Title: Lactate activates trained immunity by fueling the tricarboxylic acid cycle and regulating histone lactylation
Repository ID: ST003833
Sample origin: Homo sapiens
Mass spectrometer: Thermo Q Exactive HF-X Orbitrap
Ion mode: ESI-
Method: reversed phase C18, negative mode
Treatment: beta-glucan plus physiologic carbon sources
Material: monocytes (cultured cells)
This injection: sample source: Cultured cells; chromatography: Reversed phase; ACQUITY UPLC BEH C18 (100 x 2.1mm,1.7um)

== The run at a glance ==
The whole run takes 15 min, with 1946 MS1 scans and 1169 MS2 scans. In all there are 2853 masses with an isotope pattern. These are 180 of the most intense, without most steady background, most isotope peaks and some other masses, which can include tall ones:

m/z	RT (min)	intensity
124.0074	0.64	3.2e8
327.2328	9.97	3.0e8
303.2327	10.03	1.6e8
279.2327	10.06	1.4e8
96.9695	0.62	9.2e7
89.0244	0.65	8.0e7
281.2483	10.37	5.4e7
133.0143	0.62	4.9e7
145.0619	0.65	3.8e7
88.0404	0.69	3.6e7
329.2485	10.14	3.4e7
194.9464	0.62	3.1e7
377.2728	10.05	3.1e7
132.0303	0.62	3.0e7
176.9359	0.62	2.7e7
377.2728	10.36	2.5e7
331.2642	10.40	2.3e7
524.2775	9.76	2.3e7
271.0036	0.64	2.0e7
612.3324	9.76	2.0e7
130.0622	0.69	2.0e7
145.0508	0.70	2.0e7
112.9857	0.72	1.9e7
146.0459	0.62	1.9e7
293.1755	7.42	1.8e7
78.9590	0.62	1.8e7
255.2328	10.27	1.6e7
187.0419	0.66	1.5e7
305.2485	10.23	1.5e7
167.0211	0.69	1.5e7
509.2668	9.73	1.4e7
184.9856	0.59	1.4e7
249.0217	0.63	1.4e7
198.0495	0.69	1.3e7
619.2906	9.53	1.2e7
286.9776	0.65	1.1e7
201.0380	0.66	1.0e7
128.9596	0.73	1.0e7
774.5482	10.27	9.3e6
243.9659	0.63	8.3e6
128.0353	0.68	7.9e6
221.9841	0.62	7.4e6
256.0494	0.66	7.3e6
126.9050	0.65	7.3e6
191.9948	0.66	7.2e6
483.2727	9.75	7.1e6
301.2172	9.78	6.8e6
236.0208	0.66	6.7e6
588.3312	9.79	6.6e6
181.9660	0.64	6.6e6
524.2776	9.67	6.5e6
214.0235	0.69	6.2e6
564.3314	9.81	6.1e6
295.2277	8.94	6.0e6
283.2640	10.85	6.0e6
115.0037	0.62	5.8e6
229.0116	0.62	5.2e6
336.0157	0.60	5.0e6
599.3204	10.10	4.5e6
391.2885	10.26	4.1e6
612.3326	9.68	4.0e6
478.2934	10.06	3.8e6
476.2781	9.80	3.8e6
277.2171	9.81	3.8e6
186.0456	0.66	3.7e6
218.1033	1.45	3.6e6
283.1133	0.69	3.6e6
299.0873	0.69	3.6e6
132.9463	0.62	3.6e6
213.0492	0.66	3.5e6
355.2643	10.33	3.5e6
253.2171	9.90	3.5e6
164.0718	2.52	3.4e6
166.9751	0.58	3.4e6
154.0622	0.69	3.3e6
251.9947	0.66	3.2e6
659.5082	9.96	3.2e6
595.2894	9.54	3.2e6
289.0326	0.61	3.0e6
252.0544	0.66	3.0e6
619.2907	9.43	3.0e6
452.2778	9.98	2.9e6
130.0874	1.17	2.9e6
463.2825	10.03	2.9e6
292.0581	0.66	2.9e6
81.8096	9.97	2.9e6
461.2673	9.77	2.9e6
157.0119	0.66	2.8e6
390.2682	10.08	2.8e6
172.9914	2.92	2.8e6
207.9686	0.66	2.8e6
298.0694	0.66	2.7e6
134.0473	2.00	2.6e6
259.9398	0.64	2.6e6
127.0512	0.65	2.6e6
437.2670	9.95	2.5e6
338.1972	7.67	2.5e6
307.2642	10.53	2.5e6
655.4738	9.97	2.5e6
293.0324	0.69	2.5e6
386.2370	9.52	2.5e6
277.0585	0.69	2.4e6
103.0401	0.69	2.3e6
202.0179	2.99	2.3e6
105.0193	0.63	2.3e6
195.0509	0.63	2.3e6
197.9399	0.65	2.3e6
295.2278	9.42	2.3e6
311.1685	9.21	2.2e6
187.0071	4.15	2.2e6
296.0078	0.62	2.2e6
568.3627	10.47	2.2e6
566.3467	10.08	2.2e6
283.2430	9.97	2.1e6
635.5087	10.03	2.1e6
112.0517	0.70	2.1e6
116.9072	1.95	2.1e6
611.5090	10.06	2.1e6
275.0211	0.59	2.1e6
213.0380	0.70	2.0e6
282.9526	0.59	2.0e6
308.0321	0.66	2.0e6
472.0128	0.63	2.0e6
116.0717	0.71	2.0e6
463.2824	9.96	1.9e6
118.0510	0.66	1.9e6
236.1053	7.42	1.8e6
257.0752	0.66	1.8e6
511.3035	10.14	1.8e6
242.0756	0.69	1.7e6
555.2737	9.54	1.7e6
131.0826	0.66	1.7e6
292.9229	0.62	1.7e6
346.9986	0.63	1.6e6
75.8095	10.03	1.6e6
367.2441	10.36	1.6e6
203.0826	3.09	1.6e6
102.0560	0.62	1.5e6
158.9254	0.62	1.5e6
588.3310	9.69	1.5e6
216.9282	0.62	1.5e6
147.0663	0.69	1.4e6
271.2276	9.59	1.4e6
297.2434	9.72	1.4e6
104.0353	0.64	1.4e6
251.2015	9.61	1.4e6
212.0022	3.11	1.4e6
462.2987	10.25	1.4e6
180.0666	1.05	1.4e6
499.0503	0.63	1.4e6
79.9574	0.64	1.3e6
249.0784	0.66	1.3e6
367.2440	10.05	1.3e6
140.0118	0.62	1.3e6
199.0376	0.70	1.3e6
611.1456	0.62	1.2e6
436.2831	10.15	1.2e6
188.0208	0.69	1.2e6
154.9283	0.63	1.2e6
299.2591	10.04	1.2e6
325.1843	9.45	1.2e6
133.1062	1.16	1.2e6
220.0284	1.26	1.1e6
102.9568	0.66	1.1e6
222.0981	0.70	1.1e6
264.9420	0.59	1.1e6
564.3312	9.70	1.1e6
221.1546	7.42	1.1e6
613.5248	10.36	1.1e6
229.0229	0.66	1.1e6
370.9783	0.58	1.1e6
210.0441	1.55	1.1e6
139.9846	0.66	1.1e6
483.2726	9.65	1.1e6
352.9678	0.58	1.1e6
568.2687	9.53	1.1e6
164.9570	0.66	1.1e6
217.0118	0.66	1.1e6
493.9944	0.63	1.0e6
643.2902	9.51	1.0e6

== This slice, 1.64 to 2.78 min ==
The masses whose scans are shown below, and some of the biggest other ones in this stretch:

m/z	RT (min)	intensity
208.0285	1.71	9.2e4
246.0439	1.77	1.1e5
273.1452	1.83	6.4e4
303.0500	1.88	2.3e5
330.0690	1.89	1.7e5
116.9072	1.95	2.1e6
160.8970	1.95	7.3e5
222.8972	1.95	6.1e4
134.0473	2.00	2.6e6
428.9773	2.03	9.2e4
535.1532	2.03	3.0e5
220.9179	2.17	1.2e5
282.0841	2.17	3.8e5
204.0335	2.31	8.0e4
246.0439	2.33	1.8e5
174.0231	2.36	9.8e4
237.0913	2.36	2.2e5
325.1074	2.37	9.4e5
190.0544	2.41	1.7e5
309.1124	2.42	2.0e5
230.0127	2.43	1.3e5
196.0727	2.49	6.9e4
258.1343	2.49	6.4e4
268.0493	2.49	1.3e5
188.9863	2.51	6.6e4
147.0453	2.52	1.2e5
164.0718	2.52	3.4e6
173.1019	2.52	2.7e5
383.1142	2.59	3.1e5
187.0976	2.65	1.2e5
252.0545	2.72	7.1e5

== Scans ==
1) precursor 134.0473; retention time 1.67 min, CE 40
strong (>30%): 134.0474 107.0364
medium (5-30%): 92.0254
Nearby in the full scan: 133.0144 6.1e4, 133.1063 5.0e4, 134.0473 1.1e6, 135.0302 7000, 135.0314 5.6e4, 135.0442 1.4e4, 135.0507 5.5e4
Fragments: 107.0364 C4H3N4-, 92.0254 C4H2N3-. [M-H]- of C5H5N5: Adenine, Nc1nc[nH]c2ncnc1-2. Confidence 0.95.
Structure candidates for C5H5N5 [M-H]-, most likely first:
  Adenine, Nc1nc[nH]c2ncnc1-2, p=0.95
  not listed, p=0.05

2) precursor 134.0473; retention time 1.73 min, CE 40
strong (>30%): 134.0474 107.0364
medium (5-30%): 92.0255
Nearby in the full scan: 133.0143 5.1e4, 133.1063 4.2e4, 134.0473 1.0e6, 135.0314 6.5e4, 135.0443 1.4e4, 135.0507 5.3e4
Assigned product ions: 107.0364 C4H3N4-, 92.0255 C4H2N3-. [M-H]- of C5H5N5: Adenine, Nc1nc[nH]c2ncnc1-2. Confidence 0.95.
Structure candidates for C5H5N5 [M-H]-, most likely first:
  Adenine, Nc1nc[nH]c2ncnc1-2, p=0.95
  not listed, p=0.05

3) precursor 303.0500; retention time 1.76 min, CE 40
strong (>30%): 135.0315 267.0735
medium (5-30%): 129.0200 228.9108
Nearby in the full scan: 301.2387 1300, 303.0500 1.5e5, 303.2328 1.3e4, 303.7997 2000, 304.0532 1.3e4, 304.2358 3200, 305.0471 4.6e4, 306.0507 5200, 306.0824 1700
Assigned ions: 267.0735 C10H11N4O5-, 135.0315 C5H3N4O-. Ion formula C10H12ClN4O5-; adduct and structure open. Confidence 0.92.

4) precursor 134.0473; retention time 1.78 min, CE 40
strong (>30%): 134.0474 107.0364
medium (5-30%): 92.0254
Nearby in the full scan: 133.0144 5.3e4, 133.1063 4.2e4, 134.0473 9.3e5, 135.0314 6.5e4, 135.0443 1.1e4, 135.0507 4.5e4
Fragment formulas: 107.0364 C4H3N4-, 92.0254 C4H2N3-. [M-H]- of C5H5N5: Adenine, Nc1nc[nH]c2ncnc1-2. Confidence 0.95.
Structure candidates for C5H5N5 [M-H]-, most likely first:
  Adenine, Nc1nc[nH]c2ncnc1-2, p=0.95
  not listed, p=0.05

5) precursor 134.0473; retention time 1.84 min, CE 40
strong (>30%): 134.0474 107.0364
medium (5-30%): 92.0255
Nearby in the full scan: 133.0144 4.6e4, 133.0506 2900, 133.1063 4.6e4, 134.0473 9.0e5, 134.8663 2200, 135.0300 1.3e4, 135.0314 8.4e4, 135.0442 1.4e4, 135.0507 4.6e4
Assigned product ions: 107.0364 C4H3N4-, 92.0255 C4H2N3-. [M-H]- of C5H5N5: Adenine, Nc1nc[nH]c2ncnc1-2. Confidence 0.95.
Structure candidates for C5H5N5 [M-H]-, most likely first:
  Adenine, Nc1nc[nH]c2ncnc1-2, p=0.95
  not listed, p=0.05

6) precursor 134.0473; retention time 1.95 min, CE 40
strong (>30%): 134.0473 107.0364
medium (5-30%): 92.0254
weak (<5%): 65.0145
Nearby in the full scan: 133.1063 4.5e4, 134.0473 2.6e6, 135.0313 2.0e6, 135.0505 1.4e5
Assigned product ions: 107.0364 C4H3N4-, 92.0254 C4H2N3-. [M-H]- of C5H5N5: Adenine, Nc1nc[nH]c2ncnc1-2. Confidence 0.95.
Structure candidates for C5H5N5 [M-H]-, most likely first:
  Adenine, Nc1nc[nH]c2ncnc1-2, p=0.95
  not listed, p=0.05

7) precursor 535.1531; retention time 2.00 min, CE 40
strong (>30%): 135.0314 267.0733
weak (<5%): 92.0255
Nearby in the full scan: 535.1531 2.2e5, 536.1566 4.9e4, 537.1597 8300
Fragments: 135.0314 C5H3N4O-, 92.0255 C4H2N3-. Ion formula C20H23N8O10-; adduct and structure open. Confidence 0.98.

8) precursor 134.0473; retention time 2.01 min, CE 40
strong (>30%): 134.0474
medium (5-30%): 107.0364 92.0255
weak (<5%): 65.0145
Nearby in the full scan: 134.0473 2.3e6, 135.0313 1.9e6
Peaks explained: 107.0364 C4H3N4-, 92.0255 C4H2N3-. [M-H]- of C5H5N5: Adenine, Nc1nc[nH]c2ncnc1-2. Confidence 0.95.
Structure candidates for C5H5N5 [M-H]-, most likely first:
  Adenine, Nc1nc[nH]c2ncnc1-2, p=0.95
  not listed, p=0.05

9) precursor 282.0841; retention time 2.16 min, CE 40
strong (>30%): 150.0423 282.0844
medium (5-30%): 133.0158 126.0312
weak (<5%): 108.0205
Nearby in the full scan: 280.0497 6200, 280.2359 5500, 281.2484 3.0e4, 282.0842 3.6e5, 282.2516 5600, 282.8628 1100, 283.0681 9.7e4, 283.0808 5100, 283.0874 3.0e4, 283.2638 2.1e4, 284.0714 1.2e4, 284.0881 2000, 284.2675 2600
Losses: C5H8O4 (an anhydropentose) to 150.0423. [M-H]- of Guanosine (C10H13N5O5); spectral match. Nc1nc(=O)c2ncn(C3OC(CO)C(O)C3O)c2[nH]1. (Nucleosides, nucleotides, and analogues > Purine nucleosides)

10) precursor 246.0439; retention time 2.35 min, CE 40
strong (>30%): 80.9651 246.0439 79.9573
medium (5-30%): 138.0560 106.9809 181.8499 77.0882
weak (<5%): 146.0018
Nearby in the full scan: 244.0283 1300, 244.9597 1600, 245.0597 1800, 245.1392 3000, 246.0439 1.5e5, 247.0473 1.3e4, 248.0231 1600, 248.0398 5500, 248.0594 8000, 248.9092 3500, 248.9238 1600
Fragments: 138.0560 C7H8NO2-, 106.9809 C2H3O3S-, 80.9651 HO3S-. Ion C9H12NO5S-, likely [M-H]- of C9H13NO5S; structure open. Confidence 0.93.
Structure candidates for C9H13NO5S [M-H]-, most likely first:
  O=C1CCCC(O)=C1C=NCCS(=O)(=O)O, p=0.05
  O=C(CCc1ccco1)NCCS(=O)(=O)O (in silico), p=0.04
  O=C1CCCC(=O)C1C=NCCS(=O)(=O)O, p=0.04
  not listed, p=0.87

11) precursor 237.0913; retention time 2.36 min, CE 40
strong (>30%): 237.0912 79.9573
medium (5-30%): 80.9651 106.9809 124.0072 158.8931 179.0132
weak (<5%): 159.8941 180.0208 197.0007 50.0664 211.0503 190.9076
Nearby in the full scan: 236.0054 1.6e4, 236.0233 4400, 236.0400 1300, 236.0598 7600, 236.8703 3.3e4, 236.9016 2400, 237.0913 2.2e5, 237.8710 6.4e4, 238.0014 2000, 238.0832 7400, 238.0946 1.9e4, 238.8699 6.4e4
Assigned product ions: 106.9809 C2H3O3S-, 80.9651 HO3S-. Ion C8H17N2O4S-, likely [M-H]- of C8H18N2O4S; structure open. Confidence 0.98. Likely class: Carboxylic acids and derivatives.

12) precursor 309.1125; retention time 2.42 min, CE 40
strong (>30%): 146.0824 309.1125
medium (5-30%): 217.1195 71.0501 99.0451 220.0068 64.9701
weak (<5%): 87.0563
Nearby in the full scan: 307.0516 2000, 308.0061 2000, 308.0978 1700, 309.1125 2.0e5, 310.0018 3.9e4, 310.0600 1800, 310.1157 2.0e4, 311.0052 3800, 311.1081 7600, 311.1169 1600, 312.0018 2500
Assigned product ions: 217.1195 C9H17N2O4-, 146.0824 C6H12NO3-, 99.0451 C5H7O2-, 71.0501 C4H7O-. Ion C11H21N2O6S-, likely [M-H]- of C11H22N2O6S; structure open. Confidence 0.97. Likely class: Carboxylic acids and derivatives.
Structure candidates for C11H22N2O6S [M-H]-, most likely first:
  CC(C)(CO)C(O)C(=O)NCCC(=O)NCCS(=O)O (in silico), p=0.23
  not listed, p=0.77

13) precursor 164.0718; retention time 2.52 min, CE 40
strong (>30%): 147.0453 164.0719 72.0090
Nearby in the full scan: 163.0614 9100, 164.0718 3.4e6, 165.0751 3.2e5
Peaks explained: 147.0453 C9H7O2-, 72.0090 C2H2NO2-. [M-H]- of C9H11NO2: Phenylalanine, NC(Cc1ccccc1)C(=O)O. Confidence 0.97. Likely class: Carboxylic acids and derivatives.
Structure candidates for C9H11NO2 [M-H]-, most likely first:
  Phenylalanine, NC(Cc1ccccc1)C(=O)O, p=0.97
  not listed, p=0.03

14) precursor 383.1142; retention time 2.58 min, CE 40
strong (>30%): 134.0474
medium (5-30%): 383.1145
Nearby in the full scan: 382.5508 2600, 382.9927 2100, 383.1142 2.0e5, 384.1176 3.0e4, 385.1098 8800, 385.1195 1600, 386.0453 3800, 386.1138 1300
C14H20N6O5S, seen as [M-H]-. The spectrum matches S-adenosylhomocysteine, Nc1ncnc2c1ncn2C1OC(CSCCC(N)C(=O)O)C(O)C1O (MSI level 2). (Nucleosides, nucleotides, and analogues / 5-deoxyribonucleosides)

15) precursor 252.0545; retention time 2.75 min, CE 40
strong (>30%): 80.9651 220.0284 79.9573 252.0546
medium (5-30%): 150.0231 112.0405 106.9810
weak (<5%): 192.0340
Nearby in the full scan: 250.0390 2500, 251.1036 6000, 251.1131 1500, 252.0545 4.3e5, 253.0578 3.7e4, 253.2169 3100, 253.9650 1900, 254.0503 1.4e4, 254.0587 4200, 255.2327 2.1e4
Assigned product ions: 220.0284 C7H10NO5S-, 192.0340 C6H10NO4S-, 150.0231 C4H8NO3S-, 112.0405 C5H6NO2-, 106.9810 C2H3O3S-, 80.9651 HO3S-. Ion C8H14NO6S-, likely [M-H]- of C8H15NO6S; structure open. Confidence 0.99. Likely class: Carboxylic acids and derivatives.
Structure candidates for C8H15NO6S [M-H]-, most likely first:
  COC(=O)C(C)N(CCS(=O)(=O)O)C(C)=O (in silico), p=0.10
  COC(=O)C(C)N(C(C)=O)C(C)S(=O)(=O)O (in silico), p=0.03
  not listed, p=0.87

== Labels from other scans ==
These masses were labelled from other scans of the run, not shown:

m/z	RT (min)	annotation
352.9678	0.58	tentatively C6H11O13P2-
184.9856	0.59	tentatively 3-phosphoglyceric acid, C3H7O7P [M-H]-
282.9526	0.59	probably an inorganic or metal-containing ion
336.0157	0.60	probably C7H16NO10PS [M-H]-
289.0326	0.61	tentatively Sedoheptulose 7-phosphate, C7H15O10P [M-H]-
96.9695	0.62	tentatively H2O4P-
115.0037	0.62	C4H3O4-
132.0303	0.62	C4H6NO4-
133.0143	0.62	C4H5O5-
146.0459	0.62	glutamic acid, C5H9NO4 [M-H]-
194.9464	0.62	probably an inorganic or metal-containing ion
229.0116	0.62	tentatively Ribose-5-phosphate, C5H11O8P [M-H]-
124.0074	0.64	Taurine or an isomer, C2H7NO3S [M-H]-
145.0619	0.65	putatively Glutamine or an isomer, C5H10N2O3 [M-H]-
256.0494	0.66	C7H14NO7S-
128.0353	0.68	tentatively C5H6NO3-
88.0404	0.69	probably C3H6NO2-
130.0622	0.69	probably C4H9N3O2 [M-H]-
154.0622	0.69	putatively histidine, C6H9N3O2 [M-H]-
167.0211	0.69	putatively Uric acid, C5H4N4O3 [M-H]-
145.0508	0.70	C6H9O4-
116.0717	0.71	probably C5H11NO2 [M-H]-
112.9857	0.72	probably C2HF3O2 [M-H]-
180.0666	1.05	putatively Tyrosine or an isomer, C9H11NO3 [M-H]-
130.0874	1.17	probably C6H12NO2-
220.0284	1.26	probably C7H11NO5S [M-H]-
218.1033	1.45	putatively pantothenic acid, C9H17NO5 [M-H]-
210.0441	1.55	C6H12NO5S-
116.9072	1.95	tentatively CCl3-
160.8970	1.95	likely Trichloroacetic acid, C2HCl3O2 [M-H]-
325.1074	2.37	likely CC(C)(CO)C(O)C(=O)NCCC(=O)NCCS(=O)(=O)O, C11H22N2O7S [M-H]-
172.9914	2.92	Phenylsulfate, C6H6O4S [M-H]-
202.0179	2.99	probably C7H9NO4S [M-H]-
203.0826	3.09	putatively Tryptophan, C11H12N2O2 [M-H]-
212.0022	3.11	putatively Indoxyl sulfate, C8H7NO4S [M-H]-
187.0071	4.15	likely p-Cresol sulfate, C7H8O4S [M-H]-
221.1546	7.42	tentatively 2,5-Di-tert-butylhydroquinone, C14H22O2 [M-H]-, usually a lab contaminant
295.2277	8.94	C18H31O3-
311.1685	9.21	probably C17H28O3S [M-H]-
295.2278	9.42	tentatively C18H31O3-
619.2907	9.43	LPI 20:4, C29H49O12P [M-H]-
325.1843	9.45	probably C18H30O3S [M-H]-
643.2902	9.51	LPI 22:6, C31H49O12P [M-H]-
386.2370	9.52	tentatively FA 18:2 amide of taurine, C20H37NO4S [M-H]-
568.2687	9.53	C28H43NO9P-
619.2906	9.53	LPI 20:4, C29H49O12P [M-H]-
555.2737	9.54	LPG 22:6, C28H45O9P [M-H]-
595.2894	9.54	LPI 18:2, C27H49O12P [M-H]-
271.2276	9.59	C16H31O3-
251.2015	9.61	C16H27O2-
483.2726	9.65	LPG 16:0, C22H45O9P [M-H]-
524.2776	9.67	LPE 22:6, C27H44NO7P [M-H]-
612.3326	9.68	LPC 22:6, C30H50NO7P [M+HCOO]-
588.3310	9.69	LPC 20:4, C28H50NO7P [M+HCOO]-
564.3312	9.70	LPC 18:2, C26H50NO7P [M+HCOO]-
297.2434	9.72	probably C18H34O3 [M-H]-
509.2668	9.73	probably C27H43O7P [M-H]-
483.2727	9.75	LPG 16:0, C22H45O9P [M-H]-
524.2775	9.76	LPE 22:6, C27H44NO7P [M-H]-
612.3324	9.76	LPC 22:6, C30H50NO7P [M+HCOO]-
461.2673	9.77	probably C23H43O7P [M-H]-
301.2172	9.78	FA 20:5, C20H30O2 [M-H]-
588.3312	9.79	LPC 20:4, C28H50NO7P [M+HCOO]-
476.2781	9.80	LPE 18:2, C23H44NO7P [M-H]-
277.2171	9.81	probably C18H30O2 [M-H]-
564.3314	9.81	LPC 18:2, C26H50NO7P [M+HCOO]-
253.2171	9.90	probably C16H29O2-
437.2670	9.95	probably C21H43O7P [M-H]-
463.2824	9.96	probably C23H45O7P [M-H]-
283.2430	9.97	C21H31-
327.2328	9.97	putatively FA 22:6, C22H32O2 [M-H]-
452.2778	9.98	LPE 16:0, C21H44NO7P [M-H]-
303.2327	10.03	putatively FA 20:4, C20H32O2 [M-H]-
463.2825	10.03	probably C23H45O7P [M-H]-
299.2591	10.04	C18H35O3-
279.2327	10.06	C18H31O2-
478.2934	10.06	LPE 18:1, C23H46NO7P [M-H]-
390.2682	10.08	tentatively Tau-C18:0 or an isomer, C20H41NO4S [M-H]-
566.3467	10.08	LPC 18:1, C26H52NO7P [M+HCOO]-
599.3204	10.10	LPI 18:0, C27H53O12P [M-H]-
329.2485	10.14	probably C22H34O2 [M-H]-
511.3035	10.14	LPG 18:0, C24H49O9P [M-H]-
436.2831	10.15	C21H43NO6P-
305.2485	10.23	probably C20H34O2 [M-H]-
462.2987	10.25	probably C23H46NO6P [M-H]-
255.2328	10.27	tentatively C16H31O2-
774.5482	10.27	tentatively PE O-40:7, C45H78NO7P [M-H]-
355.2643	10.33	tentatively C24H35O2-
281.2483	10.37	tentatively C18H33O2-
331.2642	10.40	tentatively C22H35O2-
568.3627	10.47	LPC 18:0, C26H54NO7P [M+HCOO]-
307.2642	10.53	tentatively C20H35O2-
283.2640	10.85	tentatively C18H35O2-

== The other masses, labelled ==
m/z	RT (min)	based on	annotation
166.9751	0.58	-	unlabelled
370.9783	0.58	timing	probably [2M-H]- of the molecule that gives 184.9856 (tentatively 3-phosphoglyceric acid)
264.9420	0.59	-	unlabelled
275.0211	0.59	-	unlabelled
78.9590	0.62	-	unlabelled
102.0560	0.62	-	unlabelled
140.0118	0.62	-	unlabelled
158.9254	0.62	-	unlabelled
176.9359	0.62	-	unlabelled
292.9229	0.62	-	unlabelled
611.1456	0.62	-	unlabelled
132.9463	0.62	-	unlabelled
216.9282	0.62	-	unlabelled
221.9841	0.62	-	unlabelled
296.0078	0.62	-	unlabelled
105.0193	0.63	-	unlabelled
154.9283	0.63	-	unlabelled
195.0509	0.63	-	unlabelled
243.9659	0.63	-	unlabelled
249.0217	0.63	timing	probably [2M-H]- of the molecule that gives 124.0074 (Taurine or an isomer)
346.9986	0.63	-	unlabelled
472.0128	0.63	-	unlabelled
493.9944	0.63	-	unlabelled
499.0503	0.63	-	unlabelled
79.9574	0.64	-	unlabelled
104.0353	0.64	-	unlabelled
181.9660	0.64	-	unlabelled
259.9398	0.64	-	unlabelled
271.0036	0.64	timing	probably [2M+Na-2H]- of the molecule that gives 124.0074 (Taurine or an isomer)
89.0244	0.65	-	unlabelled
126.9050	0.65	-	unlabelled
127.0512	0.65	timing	probably [M-H-H2O]- of the molecule that gives 145.0619 (putatively Glutamine or an isomer)
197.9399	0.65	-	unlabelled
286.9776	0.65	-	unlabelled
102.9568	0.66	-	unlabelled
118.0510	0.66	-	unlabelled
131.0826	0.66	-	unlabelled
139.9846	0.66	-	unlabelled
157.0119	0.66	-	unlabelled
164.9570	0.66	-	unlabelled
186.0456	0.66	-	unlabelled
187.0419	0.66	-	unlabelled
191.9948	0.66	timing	probably [M-H+HCOONa]- of the molecule that gives 124.0074 (Taurine or an isomer)
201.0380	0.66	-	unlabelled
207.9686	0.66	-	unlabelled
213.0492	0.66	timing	probably [M-H+HCOONa]- of the molecule that gives 145.0619 (putatively Glutamine or an isomer)
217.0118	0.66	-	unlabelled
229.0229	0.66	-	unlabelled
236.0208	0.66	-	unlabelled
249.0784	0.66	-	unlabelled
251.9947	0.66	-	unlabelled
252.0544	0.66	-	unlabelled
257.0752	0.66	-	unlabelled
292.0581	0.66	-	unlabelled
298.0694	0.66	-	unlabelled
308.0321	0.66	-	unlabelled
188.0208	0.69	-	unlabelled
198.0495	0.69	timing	probably [M-H+HCOONa]- of the molecule that gives 130.0622 (C4H9N3O2)
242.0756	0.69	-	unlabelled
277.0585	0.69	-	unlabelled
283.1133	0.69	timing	probably [2M+Na-2H]- of the molecule that gives 130.0622 (C4H9N3O2)
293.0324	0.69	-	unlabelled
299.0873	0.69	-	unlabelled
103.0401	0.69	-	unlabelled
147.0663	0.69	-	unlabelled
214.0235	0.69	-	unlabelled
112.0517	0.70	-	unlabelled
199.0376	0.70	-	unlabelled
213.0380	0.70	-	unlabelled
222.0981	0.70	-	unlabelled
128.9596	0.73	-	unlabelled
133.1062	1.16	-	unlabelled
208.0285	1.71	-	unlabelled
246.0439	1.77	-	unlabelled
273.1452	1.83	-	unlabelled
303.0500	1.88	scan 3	C10H12ClN4O5-
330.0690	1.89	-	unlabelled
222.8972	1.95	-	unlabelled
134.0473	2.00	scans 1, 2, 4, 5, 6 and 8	Adenine, C5H5N5 [M-H]-
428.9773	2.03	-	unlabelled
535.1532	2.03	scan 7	C20H23N8O10-
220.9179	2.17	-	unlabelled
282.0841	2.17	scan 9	putatively Guanosine, C10H13N5O5 [M-H]-
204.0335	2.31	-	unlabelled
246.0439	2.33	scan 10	probably C9H13NO5S [M-H]-
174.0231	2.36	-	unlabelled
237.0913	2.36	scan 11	probably C8H18N2O4S [M-H]-
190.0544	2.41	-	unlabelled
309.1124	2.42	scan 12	probably C11H22N2O6S [M-H]-
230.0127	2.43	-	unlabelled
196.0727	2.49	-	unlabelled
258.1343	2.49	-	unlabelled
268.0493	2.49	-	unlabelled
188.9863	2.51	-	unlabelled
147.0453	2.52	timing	probably an in-source fragment of the molecule that gives 164.0718 (Phenylalanine)
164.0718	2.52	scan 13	Phenylalanine, C9H11NO2 [M-H]-
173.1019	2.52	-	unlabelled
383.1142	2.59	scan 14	putatively S-adenosylhomocysteine, C14H20N6O5S [M-H]-
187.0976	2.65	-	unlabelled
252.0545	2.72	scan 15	probably C8H15NO6S [M-H]-
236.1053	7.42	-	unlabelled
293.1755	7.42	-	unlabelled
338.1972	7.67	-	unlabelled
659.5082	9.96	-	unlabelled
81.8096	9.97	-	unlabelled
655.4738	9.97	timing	probably [2M-H]- of the molecule that gives 327.2328 (putatively FA 22:6)
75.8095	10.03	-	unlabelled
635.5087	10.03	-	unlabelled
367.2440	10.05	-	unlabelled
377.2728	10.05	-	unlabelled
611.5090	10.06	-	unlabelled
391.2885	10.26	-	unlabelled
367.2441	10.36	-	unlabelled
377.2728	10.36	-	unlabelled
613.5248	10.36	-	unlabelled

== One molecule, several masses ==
- At 0.59 min, 2 masses probably come from one molecule, tentatively 3-phosphoglyceric acid (C3H7O7P): 184.9856 [M-H]- and 370.9783 [2M-H]-.
- At 0.64 min, 4 masses probably come from one molecule, Taurine or an isomer (C2H7NO3S): 124.0074 [M-H]-, 191.9948 [M-H+HCOONa]-, 249.0217 [2M-H]- and 271.0036 [2M+Na-2H]-.
- At 0.65 min, 3 masses probably come from one molecule, putatively Glutamine or an isomer (C5H10N2O3): 145.0619 [M-H]-, 213.0492 [M-H+HCOONa]- and 127.0512 [M-H-H2O]-.
- At 0.69 min, 3 masses probably come from one molecule, C4H9N3O2: 130.0622 [M-H]-, 198.0495 [M-H+HCOONa]- and 283.1133 [2M+Na-2H]-.
- At 2.52 min, 2 masses probably come from one molecule, Phenylalanine (C9H11NO2): 164.0718 [M-H]- and 147.0453 fragment.
- At 9.97 min, 2 masses probably come from one molecule, putatively FA 22:6 (C22H32O2): 327.2328 [M-H]- and 655.4738 [2M-H]-.